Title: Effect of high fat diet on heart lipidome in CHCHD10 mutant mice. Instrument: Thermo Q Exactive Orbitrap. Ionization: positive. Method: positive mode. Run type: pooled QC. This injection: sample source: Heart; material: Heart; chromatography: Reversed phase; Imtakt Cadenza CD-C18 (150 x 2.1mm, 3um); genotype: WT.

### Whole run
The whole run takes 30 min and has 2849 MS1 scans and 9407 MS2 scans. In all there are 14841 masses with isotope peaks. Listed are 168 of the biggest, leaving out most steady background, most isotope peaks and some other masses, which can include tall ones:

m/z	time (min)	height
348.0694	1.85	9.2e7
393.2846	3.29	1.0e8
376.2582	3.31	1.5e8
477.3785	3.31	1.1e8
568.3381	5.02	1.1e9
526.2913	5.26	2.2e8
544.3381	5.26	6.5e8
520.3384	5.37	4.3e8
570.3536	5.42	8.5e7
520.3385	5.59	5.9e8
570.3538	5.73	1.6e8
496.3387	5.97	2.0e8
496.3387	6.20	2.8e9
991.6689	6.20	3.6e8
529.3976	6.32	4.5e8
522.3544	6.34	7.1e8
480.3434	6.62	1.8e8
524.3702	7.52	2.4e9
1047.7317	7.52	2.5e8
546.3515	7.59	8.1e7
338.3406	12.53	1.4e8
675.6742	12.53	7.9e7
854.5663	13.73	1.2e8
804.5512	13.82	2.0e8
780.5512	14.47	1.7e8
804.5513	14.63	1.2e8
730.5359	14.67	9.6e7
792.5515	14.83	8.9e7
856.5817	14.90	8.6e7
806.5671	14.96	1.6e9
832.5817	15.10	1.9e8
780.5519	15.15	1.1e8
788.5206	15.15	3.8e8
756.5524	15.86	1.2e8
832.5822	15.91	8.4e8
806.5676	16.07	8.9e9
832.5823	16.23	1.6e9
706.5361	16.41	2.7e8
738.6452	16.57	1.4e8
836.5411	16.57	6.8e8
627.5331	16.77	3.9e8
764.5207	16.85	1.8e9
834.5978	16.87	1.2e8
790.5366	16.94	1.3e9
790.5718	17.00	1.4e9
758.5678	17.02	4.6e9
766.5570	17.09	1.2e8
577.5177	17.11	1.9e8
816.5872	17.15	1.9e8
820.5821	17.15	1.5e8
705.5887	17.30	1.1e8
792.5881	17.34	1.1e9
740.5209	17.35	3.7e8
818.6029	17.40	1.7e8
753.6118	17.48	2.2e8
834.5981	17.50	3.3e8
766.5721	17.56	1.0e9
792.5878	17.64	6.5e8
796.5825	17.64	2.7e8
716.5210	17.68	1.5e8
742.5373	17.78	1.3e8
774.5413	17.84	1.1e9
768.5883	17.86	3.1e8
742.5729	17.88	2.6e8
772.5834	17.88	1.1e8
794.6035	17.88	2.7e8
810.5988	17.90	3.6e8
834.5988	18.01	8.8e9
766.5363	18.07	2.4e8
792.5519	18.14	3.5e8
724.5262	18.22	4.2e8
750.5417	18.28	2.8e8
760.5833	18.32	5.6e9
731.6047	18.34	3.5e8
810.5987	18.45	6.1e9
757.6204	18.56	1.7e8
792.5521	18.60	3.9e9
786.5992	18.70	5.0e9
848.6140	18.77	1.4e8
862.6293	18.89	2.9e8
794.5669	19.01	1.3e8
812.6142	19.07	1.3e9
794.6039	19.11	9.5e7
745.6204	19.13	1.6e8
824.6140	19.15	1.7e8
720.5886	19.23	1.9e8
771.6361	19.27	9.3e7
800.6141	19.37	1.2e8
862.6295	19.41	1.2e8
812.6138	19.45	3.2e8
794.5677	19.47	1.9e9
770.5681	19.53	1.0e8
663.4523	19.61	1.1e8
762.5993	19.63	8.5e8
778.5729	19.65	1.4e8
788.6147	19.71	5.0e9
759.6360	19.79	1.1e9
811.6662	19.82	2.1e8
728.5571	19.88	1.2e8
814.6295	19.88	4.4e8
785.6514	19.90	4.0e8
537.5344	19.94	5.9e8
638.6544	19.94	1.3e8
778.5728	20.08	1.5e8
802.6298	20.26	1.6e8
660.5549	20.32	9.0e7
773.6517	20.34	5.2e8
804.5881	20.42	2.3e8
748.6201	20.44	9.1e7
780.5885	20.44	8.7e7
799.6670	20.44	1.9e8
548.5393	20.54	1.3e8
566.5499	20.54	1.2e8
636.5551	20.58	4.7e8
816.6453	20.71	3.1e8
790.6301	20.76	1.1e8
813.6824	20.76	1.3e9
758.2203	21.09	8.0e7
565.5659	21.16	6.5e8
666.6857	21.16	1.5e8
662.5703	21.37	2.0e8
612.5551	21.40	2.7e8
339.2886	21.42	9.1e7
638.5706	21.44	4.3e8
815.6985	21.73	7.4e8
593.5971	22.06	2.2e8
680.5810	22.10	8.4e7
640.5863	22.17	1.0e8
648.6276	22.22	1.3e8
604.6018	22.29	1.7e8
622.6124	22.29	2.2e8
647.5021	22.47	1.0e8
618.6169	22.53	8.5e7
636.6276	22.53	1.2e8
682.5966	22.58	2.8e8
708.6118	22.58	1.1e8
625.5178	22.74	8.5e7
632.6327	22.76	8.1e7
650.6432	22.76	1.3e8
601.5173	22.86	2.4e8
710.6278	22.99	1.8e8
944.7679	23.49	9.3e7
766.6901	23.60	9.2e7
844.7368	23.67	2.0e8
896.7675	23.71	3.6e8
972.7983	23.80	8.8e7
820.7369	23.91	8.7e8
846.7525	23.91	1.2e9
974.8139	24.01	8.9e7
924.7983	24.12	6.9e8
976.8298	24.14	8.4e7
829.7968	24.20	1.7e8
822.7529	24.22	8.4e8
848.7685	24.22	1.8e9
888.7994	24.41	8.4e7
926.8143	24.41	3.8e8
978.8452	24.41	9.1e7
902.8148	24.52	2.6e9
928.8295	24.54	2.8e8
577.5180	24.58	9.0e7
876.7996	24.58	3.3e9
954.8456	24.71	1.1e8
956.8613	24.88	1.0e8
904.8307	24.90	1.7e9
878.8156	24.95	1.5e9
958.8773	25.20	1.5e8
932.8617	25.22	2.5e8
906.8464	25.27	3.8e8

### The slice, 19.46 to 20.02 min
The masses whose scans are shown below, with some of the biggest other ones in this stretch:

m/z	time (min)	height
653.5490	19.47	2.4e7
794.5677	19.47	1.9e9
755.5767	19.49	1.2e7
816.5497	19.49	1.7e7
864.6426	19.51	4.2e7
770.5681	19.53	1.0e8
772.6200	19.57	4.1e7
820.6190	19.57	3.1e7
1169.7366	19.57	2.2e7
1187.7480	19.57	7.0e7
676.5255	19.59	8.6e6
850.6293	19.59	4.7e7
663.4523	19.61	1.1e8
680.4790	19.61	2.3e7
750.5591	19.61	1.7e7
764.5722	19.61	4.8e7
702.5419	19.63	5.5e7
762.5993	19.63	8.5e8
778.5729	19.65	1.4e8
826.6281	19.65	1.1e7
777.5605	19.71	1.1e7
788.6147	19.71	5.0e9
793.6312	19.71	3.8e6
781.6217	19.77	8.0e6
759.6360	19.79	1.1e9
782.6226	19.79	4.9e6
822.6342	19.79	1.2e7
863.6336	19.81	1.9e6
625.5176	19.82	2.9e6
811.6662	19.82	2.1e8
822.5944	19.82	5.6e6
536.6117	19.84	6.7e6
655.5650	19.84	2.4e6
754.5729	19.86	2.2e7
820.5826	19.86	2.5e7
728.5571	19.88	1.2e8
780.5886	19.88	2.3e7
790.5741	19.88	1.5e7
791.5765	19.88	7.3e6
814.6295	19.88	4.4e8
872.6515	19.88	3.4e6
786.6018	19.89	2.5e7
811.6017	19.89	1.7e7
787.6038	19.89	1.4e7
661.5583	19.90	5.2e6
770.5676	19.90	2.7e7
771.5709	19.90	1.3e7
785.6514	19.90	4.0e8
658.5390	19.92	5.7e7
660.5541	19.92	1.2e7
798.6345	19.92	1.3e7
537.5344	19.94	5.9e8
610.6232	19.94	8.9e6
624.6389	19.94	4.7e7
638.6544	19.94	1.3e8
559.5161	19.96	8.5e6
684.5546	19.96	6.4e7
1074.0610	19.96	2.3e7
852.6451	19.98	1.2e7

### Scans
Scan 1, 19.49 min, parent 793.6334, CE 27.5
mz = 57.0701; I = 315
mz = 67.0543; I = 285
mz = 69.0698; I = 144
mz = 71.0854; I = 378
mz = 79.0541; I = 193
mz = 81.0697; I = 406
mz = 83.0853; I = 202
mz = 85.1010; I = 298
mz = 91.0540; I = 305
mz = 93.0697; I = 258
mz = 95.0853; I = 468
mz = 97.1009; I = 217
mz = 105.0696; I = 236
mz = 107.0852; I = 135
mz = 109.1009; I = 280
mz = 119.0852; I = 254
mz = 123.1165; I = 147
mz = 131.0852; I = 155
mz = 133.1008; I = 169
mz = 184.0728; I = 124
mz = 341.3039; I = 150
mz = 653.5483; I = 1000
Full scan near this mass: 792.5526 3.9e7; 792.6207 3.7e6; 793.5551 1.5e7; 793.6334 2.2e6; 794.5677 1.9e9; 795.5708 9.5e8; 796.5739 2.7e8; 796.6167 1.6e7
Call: Small ions: 133.1008 C10H13+, 131.0852 C10H11+, 123.1165 C9H15+, 119.0852 C9H11+, 109.1009 C8H13+, 107.0852 C8H11+, 105.0696 C8H9+, 97.1009 C7H13+, 95.0853 C7H11+, 93.0697 C7H9+, 91.0540 C7H7+, 85.1010 C6H13+, 83.0853 C6H11+, 81.0697 C6H9+, 79.0541 C6H7+, 71.0854 C5H11+, 69.0698 C5H9+, 67.0543 C5H7+, 57.0701 C4H9+. Often a marker: 91.0540 (benzyl or tropylium); isomers are possible. No confident formula. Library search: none. The spectrum may be mixed.

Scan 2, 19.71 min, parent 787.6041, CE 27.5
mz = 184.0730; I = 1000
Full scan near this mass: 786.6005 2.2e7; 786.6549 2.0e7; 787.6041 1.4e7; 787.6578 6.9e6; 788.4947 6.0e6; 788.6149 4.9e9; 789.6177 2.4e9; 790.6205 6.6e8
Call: Ion formula C44H85NO8P+; adduct and structure open. Class: Glycerophospholipids. What was isolated is the M+1 isotope of that ion.

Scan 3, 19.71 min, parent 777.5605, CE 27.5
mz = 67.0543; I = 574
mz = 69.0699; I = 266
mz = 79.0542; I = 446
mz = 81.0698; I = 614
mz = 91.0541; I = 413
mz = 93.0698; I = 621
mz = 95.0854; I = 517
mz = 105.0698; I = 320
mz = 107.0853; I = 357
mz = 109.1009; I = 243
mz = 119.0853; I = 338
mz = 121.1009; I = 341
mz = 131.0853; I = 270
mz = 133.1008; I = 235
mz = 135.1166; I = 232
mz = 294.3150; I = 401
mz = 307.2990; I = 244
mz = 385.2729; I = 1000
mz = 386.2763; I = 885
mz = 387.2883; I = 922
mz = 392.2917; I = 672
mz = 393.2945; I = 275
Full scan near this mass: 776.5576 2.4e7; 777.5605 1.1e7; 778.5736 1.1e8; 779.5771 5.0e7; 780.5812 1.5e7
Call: Ion formula C45H79NO7P+; adduct and structure open. Class: Glycerophospholipids. What was isolated is the M+1 isotope of that ion.

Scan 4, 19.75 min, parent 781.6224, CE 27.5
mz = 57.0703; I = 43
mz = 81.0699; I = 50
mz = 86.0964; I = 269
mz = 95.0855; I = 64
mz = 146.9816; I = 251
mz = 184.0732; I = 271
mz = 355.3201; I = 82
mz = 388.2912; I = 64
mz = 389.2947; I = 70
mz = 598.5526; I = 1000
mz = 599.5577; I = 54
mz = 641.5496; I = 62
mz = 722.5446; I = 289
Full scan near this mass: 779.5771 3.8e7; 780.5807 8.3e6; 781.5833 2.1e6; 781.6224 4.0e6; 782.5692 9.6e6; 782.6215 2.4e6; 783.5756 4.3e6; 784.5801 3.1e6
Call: Small ions: 95.0855 C7H11+, 86.0964 C5H12N+, 81.0699 C6H9+. No confident formula. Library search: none.

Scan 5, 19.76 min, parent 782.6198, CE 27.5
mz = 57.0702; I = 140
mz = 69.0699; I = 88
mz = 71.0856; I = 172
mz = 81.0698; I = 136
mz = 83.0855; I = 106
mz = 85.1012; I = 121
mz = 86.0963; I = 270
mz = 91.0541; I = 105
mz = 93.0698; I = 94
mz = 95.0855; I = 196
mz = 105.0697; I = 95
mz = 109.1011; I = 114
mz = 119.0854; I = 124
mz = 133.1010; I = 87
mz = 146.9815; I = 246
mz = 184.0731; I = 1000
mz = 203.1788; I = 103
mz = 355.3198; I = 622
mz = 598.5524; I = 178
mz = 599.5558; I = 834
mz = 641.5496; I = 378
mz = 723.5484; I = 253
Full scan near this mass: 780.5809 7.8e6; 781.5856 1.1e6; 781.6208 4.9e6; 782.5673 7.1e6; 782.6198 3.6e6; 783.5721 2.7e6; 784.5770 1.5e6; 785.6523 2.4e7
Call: Ion formula probably C43H87N2NaO6P+. What was isolated is the M+1 isotope of that ion. The spectrum may be mixed.

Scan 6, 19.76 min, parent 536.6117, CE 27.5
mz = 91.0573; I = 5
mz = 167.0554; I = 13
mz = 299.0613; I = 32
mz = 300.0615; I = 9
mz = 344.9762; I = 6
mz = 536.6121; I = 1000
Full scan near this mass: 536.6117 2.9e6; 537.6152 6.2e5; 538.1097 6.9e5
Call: Reads as siloxane background ion.

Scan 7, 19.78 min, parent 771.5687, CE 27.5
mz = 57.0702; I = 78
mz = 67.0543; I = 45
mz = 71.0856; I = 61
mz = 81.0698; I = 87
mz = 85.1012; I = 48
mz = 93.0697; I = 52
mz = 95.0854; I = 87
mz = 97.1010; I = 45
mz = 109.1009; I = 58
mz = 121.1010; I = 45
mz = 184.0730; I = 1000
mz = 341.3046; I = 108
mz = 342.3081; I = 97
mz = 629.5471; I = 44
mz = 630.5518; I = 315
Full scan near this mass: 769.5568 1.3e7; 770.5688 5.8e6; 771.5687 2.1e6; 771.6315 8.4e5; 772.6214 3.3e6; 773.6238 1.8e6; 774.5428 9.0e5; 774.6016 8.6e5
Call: Ion formula probably C43H81NO8P+. What was isolated is the M+1 isotope of that ion.

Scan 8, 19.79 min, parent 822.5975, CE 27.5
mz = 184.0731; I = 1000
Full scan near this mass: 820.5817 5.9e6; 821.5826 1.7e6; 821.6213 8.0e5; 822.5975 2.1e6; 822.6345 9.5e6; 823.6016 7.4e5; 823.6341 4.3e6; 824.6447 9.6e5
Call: C47H85NO8P+; most likely C47H84NO8P as [M+H]+. No structure assigned. Class: Glycerophospholipids. The spectrum may be mixed.

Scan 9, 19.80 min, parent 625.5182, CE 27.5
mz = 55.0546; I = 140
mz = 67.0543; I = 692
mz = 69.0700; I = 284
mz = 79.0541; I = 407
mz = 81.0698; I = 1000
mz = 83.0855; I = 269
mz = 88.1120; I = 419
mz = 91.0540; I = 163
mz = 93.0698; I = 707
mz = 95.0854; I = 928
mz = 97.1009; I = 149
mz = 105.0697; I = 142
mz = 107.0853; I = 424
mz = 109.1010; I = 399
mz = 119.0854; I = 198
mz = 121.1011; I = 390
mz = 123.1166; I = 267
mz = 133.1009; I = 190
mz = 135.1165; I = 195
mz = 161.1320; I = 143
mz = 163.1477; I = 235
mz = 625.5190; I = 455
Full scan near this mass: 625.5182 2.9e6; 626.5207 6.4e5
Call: C41H69O4+; most likely C41H70O5 as [M+H-H2O]+. No structure assigned. Class: Glycerolipids.
Fragment ions: 625.5190 = precursor; 163.1477 = C12H19+; 161.1320 = C12H17+; 135.1165 = C10H15+; 133.1009 = C10H13+; 123.1166 = C9H15+; 121.1011 = C9H13+; 119.0854 = C9H11+; 109.1010 = C8H13+; 107.0853 = C8H11+; 105.0697 = C8H9+; 97.1009 = C7H13+; 95.0854 = C7H11+; 93.0698 = C7H9+; 91.0540 = C7H7+; 83.0855 = C6H11+; 81.0698 = C6H9+; 79.0541 = C6H7+; 69.0700 = C5H9+; 67.0543 = C5H7+; 55.0546 = C4H7+

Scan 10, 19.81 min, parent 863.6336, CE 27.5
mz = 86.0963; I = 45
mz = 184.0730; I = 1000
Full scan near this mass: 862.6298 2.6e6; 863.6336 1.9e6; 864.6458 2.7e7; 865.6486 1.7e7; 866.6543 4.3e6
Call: Likely the lipid PC 42:6 (C50H88NO8P, [M+H]+). What was isolated is the M+1 isotope of that ion.

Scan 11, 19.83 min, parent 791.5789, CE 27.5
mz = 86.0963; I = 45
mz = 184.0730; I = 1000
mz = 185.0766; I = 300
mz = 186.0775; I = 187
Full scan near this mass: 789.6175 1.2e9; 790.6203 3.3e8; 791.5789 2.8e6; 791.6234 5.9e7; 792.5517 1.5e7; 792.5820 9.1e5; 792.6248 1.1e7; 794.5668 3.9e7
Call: Likely the lipid PC O-38:7 (C46H80NO7P, [M+H]+). What was isolated is the M+1 isotope of that ion. The spectrum may be mixed.

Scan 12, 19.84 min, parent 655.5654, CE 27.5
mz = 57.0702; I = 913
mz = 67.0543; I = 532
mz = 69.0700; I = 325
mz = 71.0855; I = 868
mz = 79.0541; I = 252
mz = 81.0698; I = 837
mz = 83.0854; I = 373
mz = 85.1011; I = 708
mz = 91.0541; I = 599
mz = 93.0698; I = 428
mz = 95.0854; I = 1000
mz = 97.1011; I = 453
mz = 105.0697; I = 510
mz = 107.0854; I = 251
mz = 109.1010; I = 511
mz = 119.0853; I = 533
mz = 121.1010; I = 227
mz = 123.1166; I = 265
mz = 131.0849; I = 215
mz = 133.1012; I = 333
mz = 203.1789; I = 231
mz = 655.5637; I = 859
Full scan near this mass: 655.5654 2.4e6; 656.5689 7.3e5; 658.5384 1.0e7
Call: Ion formula probably C43H75O4+.
Fragment ions: 655.5637 = precursor; 203.1789 = C15H23+; 133.1012 = C10H13+; 131.0849 = C10H11+; 123.1166 = C9H15+; 121.1010 = C9H13+; 119.0853 = C9H11+; 109.1010 = C8H13+; 107.0854 = C8H11+; 105.0697 = C8H9+; 97.1011 = C7H13+; 95.0854 = C7H11+; 93.0698 = C7H9+; 91.0541 = C7H7+; 85.1011 = C6H13+; 83.0854 = C6H11+; 81.0698 = C6H9+; 79.0541 = C6H7+; 71.0855 = C5H11+; 69.0700 = C5H9+; 67.0543 = C5H7+; 57.0702 = C4H9+

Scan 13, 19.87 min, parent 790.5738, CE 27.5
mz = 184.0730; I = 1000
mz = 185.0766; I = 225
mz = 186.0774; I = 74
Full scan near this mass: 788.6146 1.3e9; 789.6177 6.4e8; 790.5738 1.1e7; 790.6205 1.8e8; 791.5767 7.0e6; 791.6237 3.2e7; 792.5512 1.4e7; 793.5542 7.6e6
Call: Ion formula probably C44H82NNaO7P+. Class: Glycerophospholipids. The spectrum may be mixed.

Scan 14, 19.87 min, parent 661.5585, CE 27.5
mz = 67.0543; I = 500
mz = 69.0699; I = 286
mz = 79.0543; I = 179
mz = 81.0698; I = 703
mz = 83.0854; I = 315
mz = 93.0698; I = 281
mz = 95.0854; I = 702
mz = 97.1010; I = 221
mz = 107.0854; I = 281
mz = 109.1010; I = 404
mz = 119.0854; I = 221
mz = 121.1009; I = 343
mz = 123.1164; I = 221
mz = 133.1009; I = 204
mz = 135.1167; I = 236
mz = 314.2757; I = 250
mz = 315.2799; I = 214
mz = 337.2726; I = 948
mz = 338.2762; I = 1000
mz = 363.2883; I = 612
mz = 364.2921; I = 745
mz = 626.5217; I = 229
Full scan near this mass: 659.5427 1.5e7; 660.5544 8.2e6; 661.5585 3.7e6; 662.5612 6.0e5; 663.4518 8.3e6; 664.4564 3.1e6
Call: Mass differences fit H2O + NH3 to 626.5217. Small ions: 135.1167 C10H15+, 133.1009 C10H13+, 123.1164 C9H15+, 121.1009 C9H13+, 119.0854 C9H11+, 109.1010 C8H13+, 107.0854 C8H11+, 97.1010 C7H13+, 95.0854 C7H11+, 93.0698 C7H9+, 83.0854 C6H11+, 81.0698 C6H9+, 79.0543 C6H7+, 69.0699 C5H9+, 67.0543 C5H7+. No confident formula. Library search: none.

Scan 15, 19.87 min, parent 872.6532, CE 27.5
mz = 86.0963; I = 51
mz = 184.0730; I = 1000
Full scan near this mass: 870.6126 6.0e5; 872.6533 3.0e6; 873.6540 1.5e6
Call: Ion formula probably C52H91NO7P+. Another ion of the same compound would help confirm this.
Fragment ions: 86.0963 = C5H12N+

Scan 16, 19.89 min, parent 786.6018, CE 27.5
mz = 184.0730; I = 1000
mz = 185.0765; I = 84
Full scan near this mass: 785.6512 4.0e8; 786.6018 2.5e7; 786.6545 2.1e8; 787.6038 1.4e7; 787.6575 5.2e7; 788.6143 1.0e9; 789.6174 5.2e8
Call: Ion formula probably C44H85NO8P+. Class: Glycerophospholipids. This scan alone may not settle the call. The spectrum may be mixed.

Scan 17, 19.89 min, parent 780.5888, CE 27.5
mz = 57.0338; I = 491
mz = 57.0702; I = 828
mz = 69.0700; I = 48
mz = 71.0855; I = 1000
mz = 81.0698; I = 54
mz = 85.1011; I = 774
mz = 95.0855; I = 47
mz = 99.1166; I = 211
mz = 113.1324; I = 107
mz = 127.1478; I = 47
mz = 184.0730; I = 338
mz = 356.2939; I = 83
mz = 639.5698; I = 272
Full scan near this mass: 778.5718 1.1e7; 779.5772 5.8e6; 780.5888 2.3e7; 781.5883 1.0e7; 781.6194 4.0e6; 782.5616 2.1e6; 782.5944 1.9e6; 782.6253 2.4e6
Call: Ion formula probably C45H83NO7P+. Class: Glycerophospholipids.
Fragment ions: 639.5698 = C43H75O3+; 356.2939 = C24H38NO+; 127.1478 = C9H19+; 113.1324 = C8H17+; 99.1166 = C7H15+; 95.0855 = C7H11+; 85.1011 = C6H13+; 81.0698 = C6H9+; 71.0855 = C5H11+; 69.0700 = C5H9+; 57.0702 = C4H9+; 57.0338 = C3H5O+

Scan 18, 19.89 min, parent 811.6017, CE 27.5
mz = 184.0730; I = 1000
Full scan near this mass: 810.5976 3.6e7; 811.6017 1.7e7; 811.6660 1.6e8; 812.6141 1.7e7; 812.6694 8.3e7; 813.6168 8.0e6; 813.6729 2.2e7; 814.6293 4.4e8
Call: Likely the lipid PC 38:4 (C46H84NO8P, [M+H]+). What was isolated is the M+1 isotope of that ion. The spectrum may be mixed.

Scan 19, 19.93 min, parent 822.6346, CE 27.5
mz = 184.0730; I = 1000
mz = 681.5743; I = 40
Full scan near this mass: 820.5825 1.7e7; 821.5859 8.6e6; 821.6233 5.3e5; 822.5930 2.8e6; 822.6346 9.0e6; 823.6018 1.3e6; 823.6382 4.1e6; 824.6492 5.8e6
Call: Level 3: PC O-40:5 | C48H88NO7P | [M+H]+. Only the total of carbons and double bonds is known.

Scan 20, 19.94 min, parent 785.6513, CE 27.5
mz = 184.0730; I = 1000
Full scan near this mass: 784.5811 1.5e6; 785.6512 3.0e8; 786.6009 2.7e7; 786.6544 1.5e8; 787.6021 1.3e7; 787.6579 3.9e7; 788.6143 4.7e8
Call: C45H90N2O6P+; most likely C45H89N2O6P as [M+H]+. No structure assigned.

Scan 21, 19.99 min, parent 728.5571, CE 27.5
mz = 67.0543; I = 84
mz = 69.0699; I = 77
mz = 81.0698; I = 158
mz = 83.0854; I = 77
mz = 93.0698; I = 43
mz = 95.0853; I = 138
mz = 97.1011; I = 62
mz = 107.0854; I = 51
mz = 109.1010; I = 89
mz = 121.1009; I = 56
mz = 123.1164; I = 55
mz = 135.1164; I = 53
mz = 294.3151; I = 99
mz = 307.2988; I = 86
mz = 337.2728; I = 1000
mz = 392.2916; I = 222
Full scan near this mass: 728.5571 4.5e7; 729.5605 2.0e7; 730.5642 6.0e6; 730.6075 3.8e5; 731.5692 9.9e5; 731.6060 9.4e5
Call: Ion formula C41H79NO7P+; adduct and structure open. Class: Glycerophospholipids.
Fragment ions: 392.2916 = C20H43NO4P+; 337.2728 = C21H37O3+; 307.2988 = C21H39O+; 294.3151 = C20H40N+; 135.1164 = C10H15+; 123.1164 = C9H15+; 121.1009 = C9H13+; 109.1010 = C8H13+; 107.0854 = C8H11+; 97.1011 = C7H13+; 95.0853 = C7H11+; 93.0698 = C7H9+; 83.0854 = C6H11+; 81.0698 = C6H9+; 69.0699 = C5H9+; 67.0543 = C5H7+

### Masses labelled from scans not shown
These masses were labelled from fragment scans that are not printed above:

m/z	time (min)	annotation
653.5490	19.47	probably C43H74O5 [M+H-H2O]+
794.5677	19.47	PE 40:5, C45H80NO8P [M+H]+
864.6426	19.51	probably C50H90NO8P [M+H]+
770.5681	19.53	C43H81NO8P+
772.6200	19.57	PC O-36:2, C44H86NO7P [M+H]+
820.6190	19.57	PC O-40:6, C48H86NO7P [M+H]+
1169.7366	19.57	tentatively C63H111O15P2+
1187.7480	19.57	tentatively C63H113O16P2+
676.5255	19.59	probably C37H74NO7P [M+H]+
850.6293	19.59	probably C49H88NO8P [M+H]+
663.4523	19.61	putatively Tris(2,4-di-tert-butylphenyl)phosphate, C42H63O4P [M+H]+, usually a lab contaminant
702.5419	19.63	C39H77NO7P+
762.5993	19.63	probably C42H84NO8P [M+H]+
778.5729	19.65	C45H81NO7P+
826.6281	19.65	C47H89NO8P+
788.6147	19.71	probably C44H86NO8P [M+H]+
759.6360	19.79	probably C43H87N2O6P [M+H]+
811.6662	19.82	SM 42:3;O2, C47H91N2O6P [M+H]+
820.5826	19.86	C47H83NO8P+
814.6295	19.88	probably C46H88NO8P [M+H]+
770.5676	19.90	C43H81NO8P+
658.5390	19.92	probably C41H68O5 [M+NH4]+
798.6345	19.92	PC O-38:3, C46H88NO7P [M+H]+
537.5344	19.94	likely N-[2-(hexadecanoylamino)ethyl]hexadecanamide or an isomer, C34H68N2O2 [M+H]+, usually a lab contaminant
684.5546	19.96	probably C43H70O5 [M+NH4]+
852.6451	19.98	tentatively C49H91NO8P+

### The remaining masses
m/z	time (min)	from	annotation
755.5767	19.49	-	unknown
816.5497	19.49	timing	probably [M+Na]+ of the molecule that gives 794.5677 (PE 40:5)
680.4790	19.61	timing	probably [M+NH4]+ of the molecule that gives 663.4523 (putatively Tris(2,4-di-tert-butylphenyl)phosphate), usually a lab contaminant
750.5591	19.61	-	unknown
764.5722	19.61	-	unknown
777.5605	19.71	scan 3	perhaps an isotope peak of C45H79NO7P+
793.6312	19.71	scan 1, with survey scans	probably an isotope peak of 788.6147
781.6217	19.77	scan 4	unknown
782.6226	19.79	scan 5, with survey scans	probably an isotope peak of 781.6217
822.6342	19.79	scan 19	PC O-40:5, C48H88NO7P [M+H]+
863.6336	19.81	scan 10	perhaps an isotope peak of C50H89NO8P+
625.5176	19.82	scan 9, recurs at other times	probably C41H70O5 [M+H-H2O]+ (perhaps background, or a peak's tail)
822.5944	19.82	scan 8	probably C47H84NO8P [M+H]+ (the spectrum may be mixed)
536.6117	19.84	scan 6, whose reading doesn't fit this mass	unknown
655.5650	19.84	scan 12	tentatively C43H75O4+
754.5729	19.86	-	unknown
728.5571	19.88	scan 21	C41H79NO7P+
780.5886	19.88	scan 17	tentatively C45H83NO7P+
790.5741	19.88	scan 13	tentatively C44H82NNaO7P+ (the spectrum may be mixed)
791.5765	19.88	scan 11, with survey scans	probably an isotope peak of 790.5741
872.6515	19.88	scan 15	tentatively C52H91NO7P+
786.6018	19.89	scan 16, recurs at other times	tentatively C44H85NO8P+ (the spectrum may be mixed) (perhaps background, or a peak's tail)
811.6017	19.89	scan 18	perhaps an isotope peak of C46H85NO8P+
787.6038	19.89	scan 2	perhaps an isotope peak of C44H85NO8P+
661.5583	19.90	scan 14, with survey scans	probably an isotope peak of 660.5541
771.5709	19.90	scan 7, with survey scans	probably an isotope peak of 770.5676
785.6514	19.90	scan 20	probably C45H89N2O6P [M+H]+
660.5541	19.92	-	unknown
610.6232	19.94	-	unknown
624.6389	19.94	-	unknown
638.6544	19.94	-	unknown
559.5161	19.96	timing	probably [M+Na]+ of the molecule that gives 537.5344 (likely N-[2-(hexadecanoylamino)ethyl]hexadecanamide or an isomer), usually a lab contaminant
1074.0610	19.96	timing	probably [2M+H]+ of the molecule that gives 537.5344 (likely N-[2-(hexadecanoylamino)ethyl]hexadecanamide or an isomer), usually a lab contaminant

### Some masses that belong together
- At 19.47 min, 2 masses probably come from one molecule, PE 40:5 (C45H80NO8P): 794.5677 [M+H]+ and 816.5497 [M+Na]+.
- At 19.61 min, 2 masses probably come from one molecule, putatively Tris(2,4-di-tert-butylphenyl)phosphate (C42H63O4P), usually a lab contaminant: 663.4523 [M+H]+ and 680.4790 [M+NH4]+.
- At 19.94 min, 3 masses probably come from one molecule, likely N-[2-(hexadecanoylamino)ethyl]hexadecanamide or an isomer (C34H68N2O2), usually a lab contaminant: 537.5344 [M+H]+, 559.5161 [M+Na]+ and 1074.0610 [2M+H]+.